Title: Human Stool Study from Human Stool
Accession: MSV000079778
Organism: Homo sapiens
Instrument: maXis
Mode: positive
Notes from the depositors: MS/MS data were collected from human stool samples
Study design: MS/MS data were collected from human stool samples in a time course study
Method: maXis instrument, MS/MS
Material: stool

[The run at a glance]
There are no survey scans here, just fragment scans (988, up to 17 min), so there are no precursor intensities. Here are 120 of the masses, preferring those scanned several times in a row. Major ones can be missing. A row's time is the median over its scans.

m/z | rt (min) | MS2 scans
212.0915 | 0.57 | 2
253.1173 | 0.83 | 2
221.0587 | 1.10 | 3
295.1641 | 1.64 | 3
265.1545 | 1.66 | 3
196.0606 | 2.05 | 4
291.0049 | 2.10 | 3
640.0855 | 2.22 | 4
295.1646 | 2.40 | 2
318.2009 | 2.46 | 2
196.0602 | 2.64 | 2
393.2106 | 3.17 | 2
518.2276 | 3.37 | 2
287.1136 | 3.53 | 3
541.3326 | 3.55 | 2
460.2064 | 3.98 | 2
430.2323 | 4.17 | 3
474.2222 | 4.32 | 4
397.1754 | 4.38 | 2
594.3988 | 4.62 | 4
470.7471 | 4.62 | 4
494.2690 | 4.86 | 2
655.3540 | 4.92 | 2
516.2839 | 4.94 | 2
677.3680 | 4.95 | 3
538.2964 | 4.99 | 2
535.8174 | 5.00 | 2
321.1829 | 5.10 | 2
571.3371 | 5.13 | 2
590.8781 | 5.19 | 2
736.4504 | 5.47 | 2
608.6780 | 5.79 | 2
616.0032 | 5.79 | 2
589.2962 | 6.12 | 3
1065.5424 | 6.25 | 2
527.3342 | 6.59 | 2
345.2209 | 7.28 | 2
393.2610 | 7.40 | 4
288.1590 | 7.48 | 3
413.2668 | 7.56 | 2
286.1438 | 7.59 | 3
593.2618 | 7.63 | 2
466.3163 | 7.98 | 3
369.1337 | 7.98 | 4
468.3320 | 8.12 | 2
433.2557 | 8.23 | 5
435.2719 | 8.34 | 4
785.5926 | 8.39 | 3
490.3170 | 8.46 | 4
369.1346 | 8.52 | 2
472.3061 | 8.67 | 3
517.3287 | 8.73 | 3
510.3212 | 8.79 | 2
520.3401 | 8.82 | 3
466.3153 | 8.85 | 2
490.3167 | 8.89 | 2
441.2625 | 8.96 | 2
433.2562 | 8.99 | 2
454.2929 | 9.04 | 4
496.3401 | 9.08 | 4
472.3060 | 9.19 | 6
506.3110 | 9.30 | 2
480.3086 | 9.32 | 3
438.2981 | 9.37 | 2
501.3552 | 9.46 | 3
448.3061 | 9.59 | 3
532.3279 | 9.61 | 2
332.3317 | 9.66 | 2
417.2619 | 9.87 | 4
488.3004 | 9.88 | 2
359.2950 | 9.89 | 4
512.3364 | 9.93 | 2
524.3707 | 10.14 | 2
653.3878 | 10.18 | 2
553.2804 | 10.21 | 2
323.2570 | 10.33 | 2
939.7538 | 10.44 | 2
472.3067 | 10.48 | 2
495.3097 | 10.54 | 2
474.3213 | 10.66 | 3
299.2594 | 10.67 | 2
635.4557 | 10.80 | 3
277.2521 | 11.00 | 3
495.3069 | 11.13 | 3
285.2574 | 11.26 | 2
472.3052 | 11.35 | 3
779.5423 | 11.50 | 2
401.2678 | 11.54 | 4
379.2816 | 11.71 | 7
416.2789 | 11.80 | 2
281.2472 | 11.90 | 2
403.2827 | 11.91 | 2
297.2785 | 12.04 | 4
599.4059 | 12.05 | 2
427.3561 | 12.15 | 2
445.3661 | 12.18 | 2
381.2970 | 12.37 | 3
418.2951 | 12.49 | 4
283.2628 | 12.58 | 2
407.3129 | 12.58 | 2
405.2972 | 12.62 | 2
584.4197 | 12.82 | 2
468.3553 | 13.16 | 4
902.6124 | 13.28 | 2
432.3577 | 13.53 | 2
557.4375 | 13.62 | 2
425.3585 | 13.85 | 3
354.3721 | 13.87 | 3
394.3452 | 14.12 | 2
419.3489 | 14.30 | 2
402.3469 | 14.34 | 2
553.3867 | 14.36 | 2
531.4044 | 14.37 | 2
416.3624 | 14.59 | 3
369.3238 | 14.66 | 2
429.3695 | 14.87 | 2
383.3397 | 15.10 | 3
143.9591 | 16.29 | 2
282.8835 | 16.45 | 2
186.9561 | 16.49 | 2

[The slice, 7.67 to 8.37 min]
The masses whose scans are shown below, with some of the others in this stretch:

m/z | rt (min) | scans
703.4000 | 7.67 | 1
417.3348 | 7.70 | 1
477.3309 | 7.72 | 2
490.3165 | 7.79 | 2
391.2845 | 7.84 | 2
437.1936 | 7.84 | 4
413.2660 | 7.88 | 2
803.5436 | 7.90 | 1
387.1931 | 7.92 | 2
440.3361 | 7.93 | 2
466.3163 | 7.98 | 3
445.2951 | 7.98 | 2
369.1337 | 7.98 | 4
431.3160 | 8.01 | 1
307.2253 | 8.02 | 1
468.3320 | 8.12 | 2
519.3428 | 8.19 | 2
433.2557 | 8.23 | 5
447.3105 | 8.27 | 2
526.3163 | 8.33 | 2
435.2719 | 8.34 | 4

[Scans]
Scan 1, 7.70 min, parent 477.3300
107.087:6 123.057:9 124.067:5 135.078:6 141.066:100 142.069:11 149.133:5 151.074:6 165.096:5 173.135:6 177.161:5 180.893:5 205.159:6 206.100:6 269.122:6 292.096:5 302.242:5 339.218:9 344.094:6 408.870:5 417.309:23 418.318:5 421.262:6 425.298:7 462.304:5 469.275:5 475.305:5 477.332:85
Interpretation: Tentative composition C27H45N2O5+. A better scan would help confirm this.
Peak assignments:
  123.057 = C6H7N2O+
  141.066 = C6H9N2O2+
  149.133 = C11H17+
  177.161 = C8H21N2O2+
  205.159 = C14H21O+
  339.218 = C19H31O5+
  417.309 = C25H41N2O3+ (loss of C2H4O2)
  425.298 = C23H41N2O5+ (loss of C4H4)
  477.332 = C27H45N2O5+ (precursor)

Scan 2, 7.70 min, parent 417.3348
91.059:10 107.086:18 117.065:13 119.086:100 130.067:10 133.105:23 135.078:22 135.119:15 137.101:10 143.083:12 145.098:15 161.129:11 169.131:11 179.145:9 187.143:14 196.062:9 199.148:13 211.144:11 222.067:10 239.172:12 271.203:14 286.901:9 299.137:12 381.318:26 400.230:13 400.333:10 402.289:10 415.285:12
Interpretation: Tentative composition C27H45O3+. Some main peaks are unassigned, so the spectrum may be mixed.

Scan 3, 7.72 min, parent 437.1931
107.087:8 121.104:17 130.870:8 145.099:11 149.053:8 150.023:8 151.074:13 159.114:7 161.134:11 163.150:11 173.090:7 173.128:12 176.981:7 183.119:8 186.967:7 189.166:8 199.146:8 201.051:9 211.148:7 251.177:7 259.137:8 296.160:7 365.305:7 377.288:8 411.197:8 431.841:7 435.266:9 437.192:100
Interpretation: Tentative composition C24H30NaO6+. A better scan would help confirm this.

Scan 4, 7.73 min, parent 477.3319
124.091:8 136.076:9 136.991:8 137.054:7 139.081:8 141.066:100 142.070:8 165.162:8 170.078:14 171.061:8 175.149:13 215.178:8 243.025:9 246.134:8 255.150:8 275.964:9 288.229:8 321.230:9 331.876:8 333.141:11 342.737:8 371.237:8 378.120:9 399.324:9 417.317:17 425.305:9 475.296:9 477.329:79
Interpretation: Tentative composition C27H45N2O5+.
Peak assignments:
  136.076 = C8H10NO+
  141.066 = C6H9N2O2+
  175.149 = C13H19+
  215.178 = C16H23+
  246.134 = C11H20NO5+
  255.150 = C16H19N2O+
  477.329 = C27H45N2O5+ (precursor)

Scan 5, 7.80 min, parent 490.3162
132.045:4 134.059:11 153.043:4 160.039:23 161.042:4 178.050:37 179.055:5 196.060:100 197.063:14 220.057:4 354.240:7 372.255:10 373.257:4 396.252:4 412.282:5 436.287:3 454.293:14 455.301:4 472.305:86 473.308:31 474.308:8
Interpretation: Neutral losses: H2O to 472.305, 2 H2O to 454.293. Candidate ion formulas, none certain: C26H45NNaO6+, score 0.33.

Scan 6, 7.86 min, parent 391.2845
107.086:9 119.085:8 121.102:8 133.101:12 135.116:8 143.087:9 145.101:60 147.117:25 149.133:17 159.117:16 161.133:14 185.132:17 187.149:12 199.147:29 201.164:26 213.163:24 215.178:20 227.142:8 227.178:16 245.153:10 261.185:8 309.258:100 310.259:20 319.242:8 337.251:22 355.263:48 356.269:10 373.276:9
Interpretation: Level 2: 12-Ketolithocholic acid | C24H38O4 | [M+H]+ | CC(CCC(=O)O)C1CCC2C3CCC4CC(O)CCC4(C)C3CC(=O)C12C. Class: Lipids and lipid-like molecules / Steroids and steroid derivatives.
Peak assignments:
  107.086 = C8H11+
  119.085 = C9H11+
  121.102 = C9H13+
  133.101 = C10H13+
  135.116 = C10H15+
  145.101 = C11H13+
  147.117 = C11H15+
  149.133 = C11H17+
  159.117 = C12H15+
  161.133 = C12H17+
  185.132 = C14H17+
  187.149 = C14H19+
  199.147 = C15H19+
  201.164 = C15H21+
  213.163 = C16H21+
  215.178 = C16H23+
  227.178 = C17H23+
  245.153 = C16H21O2+
  309.258 = C23H33+
  319.242 = C24H31+
  337.251 = C24H33O+ (loss of 3 H2O)
  355.263 = C24H35O2+ (loss of 2 H2O)
  373.276 = C24H37O3+ (loss of H2O)

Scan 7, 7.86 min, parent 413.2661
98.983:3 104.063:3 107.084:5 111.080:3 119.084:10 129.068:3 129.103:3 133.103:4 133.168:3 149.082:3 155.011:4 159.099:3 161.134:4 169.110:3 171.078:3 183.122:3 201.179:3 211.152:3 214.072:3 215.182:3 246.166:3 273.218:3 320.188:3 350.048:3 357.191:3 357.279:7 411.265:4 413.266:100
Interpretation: Elutes with scan 6, and the two masses fit one molecule, C24H38O4, as [M+H]+ there and [M+Na]+ here. Without that clue: Low-mass fragments fit 161.134 C12H17+, 129.103 C6H13N2O+.

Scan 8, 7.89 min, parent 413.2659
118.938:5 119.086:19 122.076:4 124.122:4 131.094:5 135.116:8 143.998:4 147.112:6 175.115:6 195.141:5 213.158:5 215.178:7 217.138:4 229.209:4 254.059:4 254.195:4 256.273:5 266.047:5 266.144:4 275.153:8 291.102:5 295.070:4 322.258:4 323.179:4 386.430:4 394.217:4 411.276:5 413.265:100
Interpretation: Elutes with scan 6, and the two masses fit one molecule, C24H38O4, as [M+H]+ there and [M+Na]+ here. So this ion is probably C24H38NaO4+.

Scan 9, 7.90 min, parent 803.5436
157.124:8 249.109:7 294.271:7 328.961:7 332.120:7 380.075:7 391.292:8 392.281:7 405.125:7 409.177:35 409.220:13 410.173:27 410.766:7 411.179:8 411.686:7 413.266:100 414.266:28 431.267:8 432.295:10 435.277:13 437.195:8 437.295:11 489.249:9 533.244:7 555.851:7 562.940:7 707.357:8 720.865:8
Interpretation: Comes out with scan 6, and the two masses fit one molecule, C24H38O4, as [M+H]+ there and [2M+Na]+ here. So this ion is probably C48H76NaO8+.
Peak assignments:
  249.109 = C12H18NaO4+
  431.267 = C22H39O8+
  435.277 = C25H39O6+

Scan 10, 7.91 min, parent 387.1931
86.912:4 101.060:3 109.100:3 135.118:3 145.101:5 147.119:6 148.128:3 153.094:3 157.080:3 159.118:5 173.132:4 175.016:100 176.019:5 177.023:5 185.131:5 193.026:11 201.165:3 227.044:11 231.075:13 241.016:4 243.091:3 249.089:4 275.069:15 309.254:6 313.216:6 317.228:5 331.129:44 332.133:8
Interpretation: Tentative composition C19H32O6P+.
Peak assignments:
  145.101 = C11H13+
  159.118 = C12H15+
  173.132 = C13H17+
  175.016 = C6H8O4P+
  193.026 = C6H10O5P+
  249.089 = C10H18O5P+
  275.069 = C11H16O6P+
  331.129 = C15H24O6P+ (loss of C4H8)
Structure candidates for C19H31O6P [M+H]+, most likely first:
  CC(C)(C)c1ccc(OP2(=O)OCC(CO)(CO)CO2)c(C(C)(C)C)c1 (in silico): 0.18
  something else: 0.82

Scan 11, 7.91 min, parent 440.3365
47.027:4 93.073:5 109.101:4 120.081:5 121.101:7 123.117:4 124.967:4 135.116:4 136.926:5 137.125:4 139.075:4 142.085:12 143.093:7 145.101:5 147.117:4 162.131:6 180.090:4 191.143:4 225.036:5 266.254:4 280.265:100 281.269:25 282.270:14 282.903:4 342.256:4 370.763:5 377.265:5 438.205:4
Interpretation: Tentative composition C25H46NO5+.
Peak assignments:
  120.081 = C8H10N+
  121.101 = C9H13+
  145.101 = C11H13+
  147.117 = C11H15+
  280.265 = C18H34NO+

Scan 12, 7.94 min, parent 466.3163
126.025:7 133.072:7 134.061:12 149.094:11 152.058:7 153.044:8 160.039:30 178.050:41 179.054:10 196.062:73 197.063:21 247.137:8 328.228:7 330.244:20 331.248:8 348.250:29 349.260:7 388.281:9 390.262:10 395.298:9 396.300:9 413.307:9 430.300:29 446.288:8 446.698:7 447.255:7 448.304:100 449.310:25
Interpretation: Ion C26H44NO6+, likely [M+H]+ of C26H43NO6; structure open.
Peak assignments:
  134.061 = C8H8NO+
  160.039 = C9H6NO2+
  178.050 = C9H8NO3+
  196.062 = C9H10NO4+
  330.244 = C21H32NO2+
  349.260 = C18H37O6+
  390.262 = C23H36NO4+ (loss of C3H8O2)
  448.304 = C26H42NO5+ (loss of H2O)

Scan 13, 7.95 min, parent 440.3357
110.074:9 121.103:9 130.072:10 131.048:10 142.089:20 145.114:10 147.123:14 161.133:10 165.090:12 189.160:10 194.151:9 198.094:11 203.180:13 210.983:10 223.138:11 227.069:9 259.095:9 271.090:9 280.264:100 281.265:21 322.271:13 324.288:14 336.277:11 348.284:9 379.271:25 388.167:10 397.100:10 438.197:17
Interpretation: Low-mass fragments fit 161.133 C12H17+, 147.123 C5H15N4O+.

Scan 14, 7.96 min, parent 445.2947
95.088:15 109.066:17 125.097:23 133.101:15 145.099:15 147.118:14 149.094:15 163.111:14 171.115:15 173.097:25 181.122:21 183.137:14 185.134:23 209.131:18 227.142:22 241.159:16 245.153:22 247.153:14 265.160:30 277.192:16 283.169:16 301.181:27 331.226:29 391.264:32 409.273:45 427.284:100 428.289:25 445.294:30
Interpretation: Composition C27H41O5+; not identified further.
Peak assignments:
  109.066 = C7H9O+
  125.097 = C8H13O+
  133.101 = C10H13+
  147.118 = C11H15+
  163.111 = C11H15O+
  173.097 = C12H13O+
  181.122 = C11H17O2+
  183.137 = C11H19O2+
  185.134 = C14H17+
  209.131 = C16H17+
  227.142 = C16H19O+
  241.159 = C17H21O+
  245.153 = C16H21O2+
  247.153 = C12H23O5+
  283.169 = C19H23O2+
  301.181 = C19H25O3+
  331.226 = C21H31O3+
  391.264 = C27H35O2+ (loss of 3 H2O)
  409.273 = C27H37O3+ (loss of 2 H2O)
  427.284 = C27H39O4+ (loss of H2O)
  445.294 = C27H41O5+ (precursor)

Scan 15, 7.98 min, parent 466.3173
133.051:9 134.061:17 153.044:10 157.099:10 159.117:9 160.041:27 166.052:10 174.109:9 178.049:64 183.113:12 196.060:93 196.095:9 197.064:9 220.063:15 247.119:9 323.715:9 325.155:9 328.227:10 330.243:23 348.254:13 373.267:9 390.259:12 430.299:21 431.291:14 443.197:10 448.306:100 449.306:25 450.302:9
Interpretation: Ion C26H44NO6+, likely [M+H]+ of C26H43NO6; structure open.
Peak assignments:
  134.061 = C8H8NO+
  159.117 = C12H15+
  178.049 = C9H8NO3+
  196.060 = C9H10NO4+
  247.119 = C11H19O6+
  330.243 = C21H32NO2+
  348.254 = C21H34NO3+
  430.299 = C26H40NO4+ (loss of 2 H2O)
  448.306 = C26H42NO5+ (loss of H2O)

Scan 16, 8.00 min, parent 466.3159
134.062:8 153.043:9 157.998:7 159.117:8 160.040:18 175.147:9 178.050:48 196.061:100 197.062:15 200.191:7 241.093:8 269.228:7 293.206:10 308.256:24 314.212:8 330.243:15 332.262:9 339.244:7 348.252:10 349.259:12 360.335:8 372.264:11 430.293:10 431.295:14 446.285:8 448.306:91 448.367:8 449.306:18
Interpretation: Ion C26H44NO6+, likely [M+H]+ of C26H43NO6; structure open.
Peak assignments:
  159.117 = C12H15+
  160.040 = C9H6NO2+
  175.147 = C13H19+
  178.050 = C9H8NO3+
  196.061 = C9H10NO4+
  269.228 = C20H29+
  330.243 = C21H32NO2+
  348.252 = C21H34NO3+
  349.259 = C18H37O6+
  430.293 = C26H40NO4+ (loss of 2 H2O)
  448.306 = C26H42NO5+ (loss of H2O)

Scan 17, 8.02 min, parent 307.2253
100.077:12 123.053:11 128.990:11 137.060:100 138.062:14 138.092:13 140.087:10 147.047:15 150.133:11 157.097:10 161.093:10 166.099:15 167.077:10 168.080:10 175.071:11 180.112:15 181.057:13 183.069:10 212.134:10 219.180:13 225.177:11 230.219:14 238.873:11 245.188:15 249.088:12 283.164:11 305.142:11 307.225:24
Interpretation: Tentative composition C17H32NaO3+. This ion alone may not settle the call. Some main peaks are unassigned, so the spectrum may be mixed.

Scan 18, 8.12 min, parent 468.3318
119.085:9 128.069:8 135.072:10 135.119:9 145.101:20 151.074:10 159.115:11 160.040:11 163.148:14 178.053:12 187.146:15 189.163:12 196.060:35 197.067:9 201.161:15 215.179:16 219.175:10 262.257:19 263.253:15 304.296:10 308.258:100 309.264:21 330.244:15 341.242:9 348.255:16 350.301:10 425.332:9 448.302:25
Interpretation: Tentative composition C26H46NO6+.
Peak assignments:
  119.085 = C9H11+
  145.101 = C11H13+
  160.040 = C9H6NO2+
  163.148 = C12H19+
  189.163 = C14H21+
  196.060 = C9H10NO4+
  215.179 = C16H23+
  219.175 = C15H23O+
  308.258 = C19H34NO2+
  348.255 = C21H34NO3+

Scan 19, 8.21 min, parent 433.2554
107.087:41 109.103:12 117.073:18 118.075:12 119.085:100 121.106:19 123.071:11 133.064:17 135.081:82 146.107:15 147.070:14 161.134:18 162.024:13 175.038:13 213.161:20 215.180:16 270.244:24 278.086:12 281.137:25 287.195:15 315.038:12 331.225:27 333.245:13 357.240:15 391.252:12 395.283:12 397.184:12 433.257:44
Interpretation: Tentative composition C23H38NaO6+. A better scan would help confirm this.
Peak assignments:
  107.087 = C8H11+
  119.085 = C9H11+
  133.064 = C9H9O+
  135.081 = C9H11O+
  215.180 = C16H23+
  433.257 = C23H38NaO6+ (precursor)

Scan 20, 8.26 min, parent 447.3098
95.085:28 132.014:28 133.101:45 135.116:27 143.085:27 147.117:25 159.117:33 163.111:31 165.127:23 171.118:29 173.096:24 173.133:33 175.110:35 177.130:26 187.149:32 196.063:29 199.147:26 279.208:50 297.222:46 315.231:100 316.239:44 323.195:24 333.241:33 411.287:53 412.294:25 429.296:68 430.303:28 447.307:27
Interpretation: Ion C27H43O5+, likely [M+H]+ of C27H42O5; structure open. Likely class: Prenol lipids.
Peak assignments:
  95.085 = C7H11+
  133.101 = C10H13+
  135.116 = C10H15+
  143.085 = C11H11+
  147.117 = C11H15+
  159.117 = C12H15+
  163.111 = C11H15O+
  165.127 = C11H17O+
  171.118 = C13H15+
  173.096 = C12H13O+
  173.133 = C13H17+
  187.149 = C14H19+
  199.147 = C15H19+
  297.222 = C21H29O+
  315.231 = C21H31O2+
  333.241 = C21H33O3+
  411.287 = C27H39O3+ (loss of 2 H2O)
  447.307 = C27H43O5+ (precursor)
Structure candidates for C27H42O5 [M+H]+, most likely first:
  CC1CCC2(OC1)OC1CC3C4CCC5CC(O)C(O)CC5(C)C4CC(=O)C3(C)C1C2C: 0.25
  CC1CCC2(OC1)OC1CC3C4CCC5CC(O)CCC5(C)C4CC(=O)C3(C)C1(O)C2C: 0.12
  CC1CCC2(OC1)OC1(O)CC3C4CCC5CC(O)CCC5(C)C4CC(=O)C3(C)C1C2C: 0.04
  something else: 0.59

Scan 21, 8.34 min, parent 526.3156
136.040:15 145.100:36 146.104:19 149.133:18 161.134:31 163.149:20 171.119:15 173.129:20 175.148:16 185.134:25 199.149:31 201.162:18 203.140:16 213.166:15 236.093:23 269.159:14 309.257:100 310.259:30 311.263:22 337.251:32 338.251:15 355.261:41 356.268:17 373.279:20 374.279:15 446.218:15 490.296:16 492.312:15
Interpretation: Neutral losses: 2 H2O to 490.296. Low-mass fragments fit 163.149 C12H19+, 149.133 C11H17+.

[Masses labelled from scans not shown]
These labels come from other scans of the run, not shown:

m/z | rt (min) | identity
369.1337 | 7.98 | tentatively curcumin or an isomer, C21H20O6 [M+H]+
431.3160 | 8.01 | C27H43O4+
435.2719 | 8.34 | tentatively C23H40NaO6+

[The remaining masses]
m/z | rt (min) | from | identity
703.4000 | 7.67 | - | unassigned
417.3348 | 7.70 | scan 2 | tentatively C27H45O3+ (the spectrum may be mixed)
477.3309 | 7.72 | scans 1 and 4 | tentatively C27H45N2O5+
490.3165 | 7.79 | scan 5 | unassigned
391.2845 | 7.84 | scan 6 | putatively 12-Ketolithocholic acid, C24H38O4 [M+H]+
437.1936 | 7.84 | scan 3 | tentatively C24H30NaO6+
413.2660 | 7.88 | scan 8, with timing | probably [M+Na]+ of the molecule that gives 391.2845 (putatively 12-Ketolithocholic acid)
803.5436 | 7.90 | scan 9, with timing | probably [2M+Na]+ of the molecule that gives 391.2845 (putatively 12-Ketolithocholic acid)
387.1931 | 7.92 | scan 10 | tentatively C19H32O6P+
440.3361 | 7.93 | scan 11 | tentatively C25H46NO5+
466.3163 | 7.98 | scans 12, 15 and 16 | probably C26H43NO6 [M+H]+
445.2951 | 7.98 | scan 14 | C27H41O5+
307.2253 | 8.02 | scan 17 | tentatively C17H32NaO3+ (the spectrum may be mixed)
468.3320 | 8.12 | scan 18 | tentatively C26H46NO6+
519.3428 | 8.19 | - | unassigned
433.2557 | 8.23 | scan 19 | tentatively C23H38NaO6+
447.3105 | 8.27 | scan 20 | probably C27H42O5 [M+H]+
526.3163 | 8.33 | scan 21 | unassigned

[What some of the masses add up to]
- At 7.84 min, 3 masses probably come from one molecule, putatively 12-Ketolithocholic acid (C24H38O4): 391.2845 [M+H]+, 413.2660 [M+Na]+ and 803.5436 [2M+Na]+.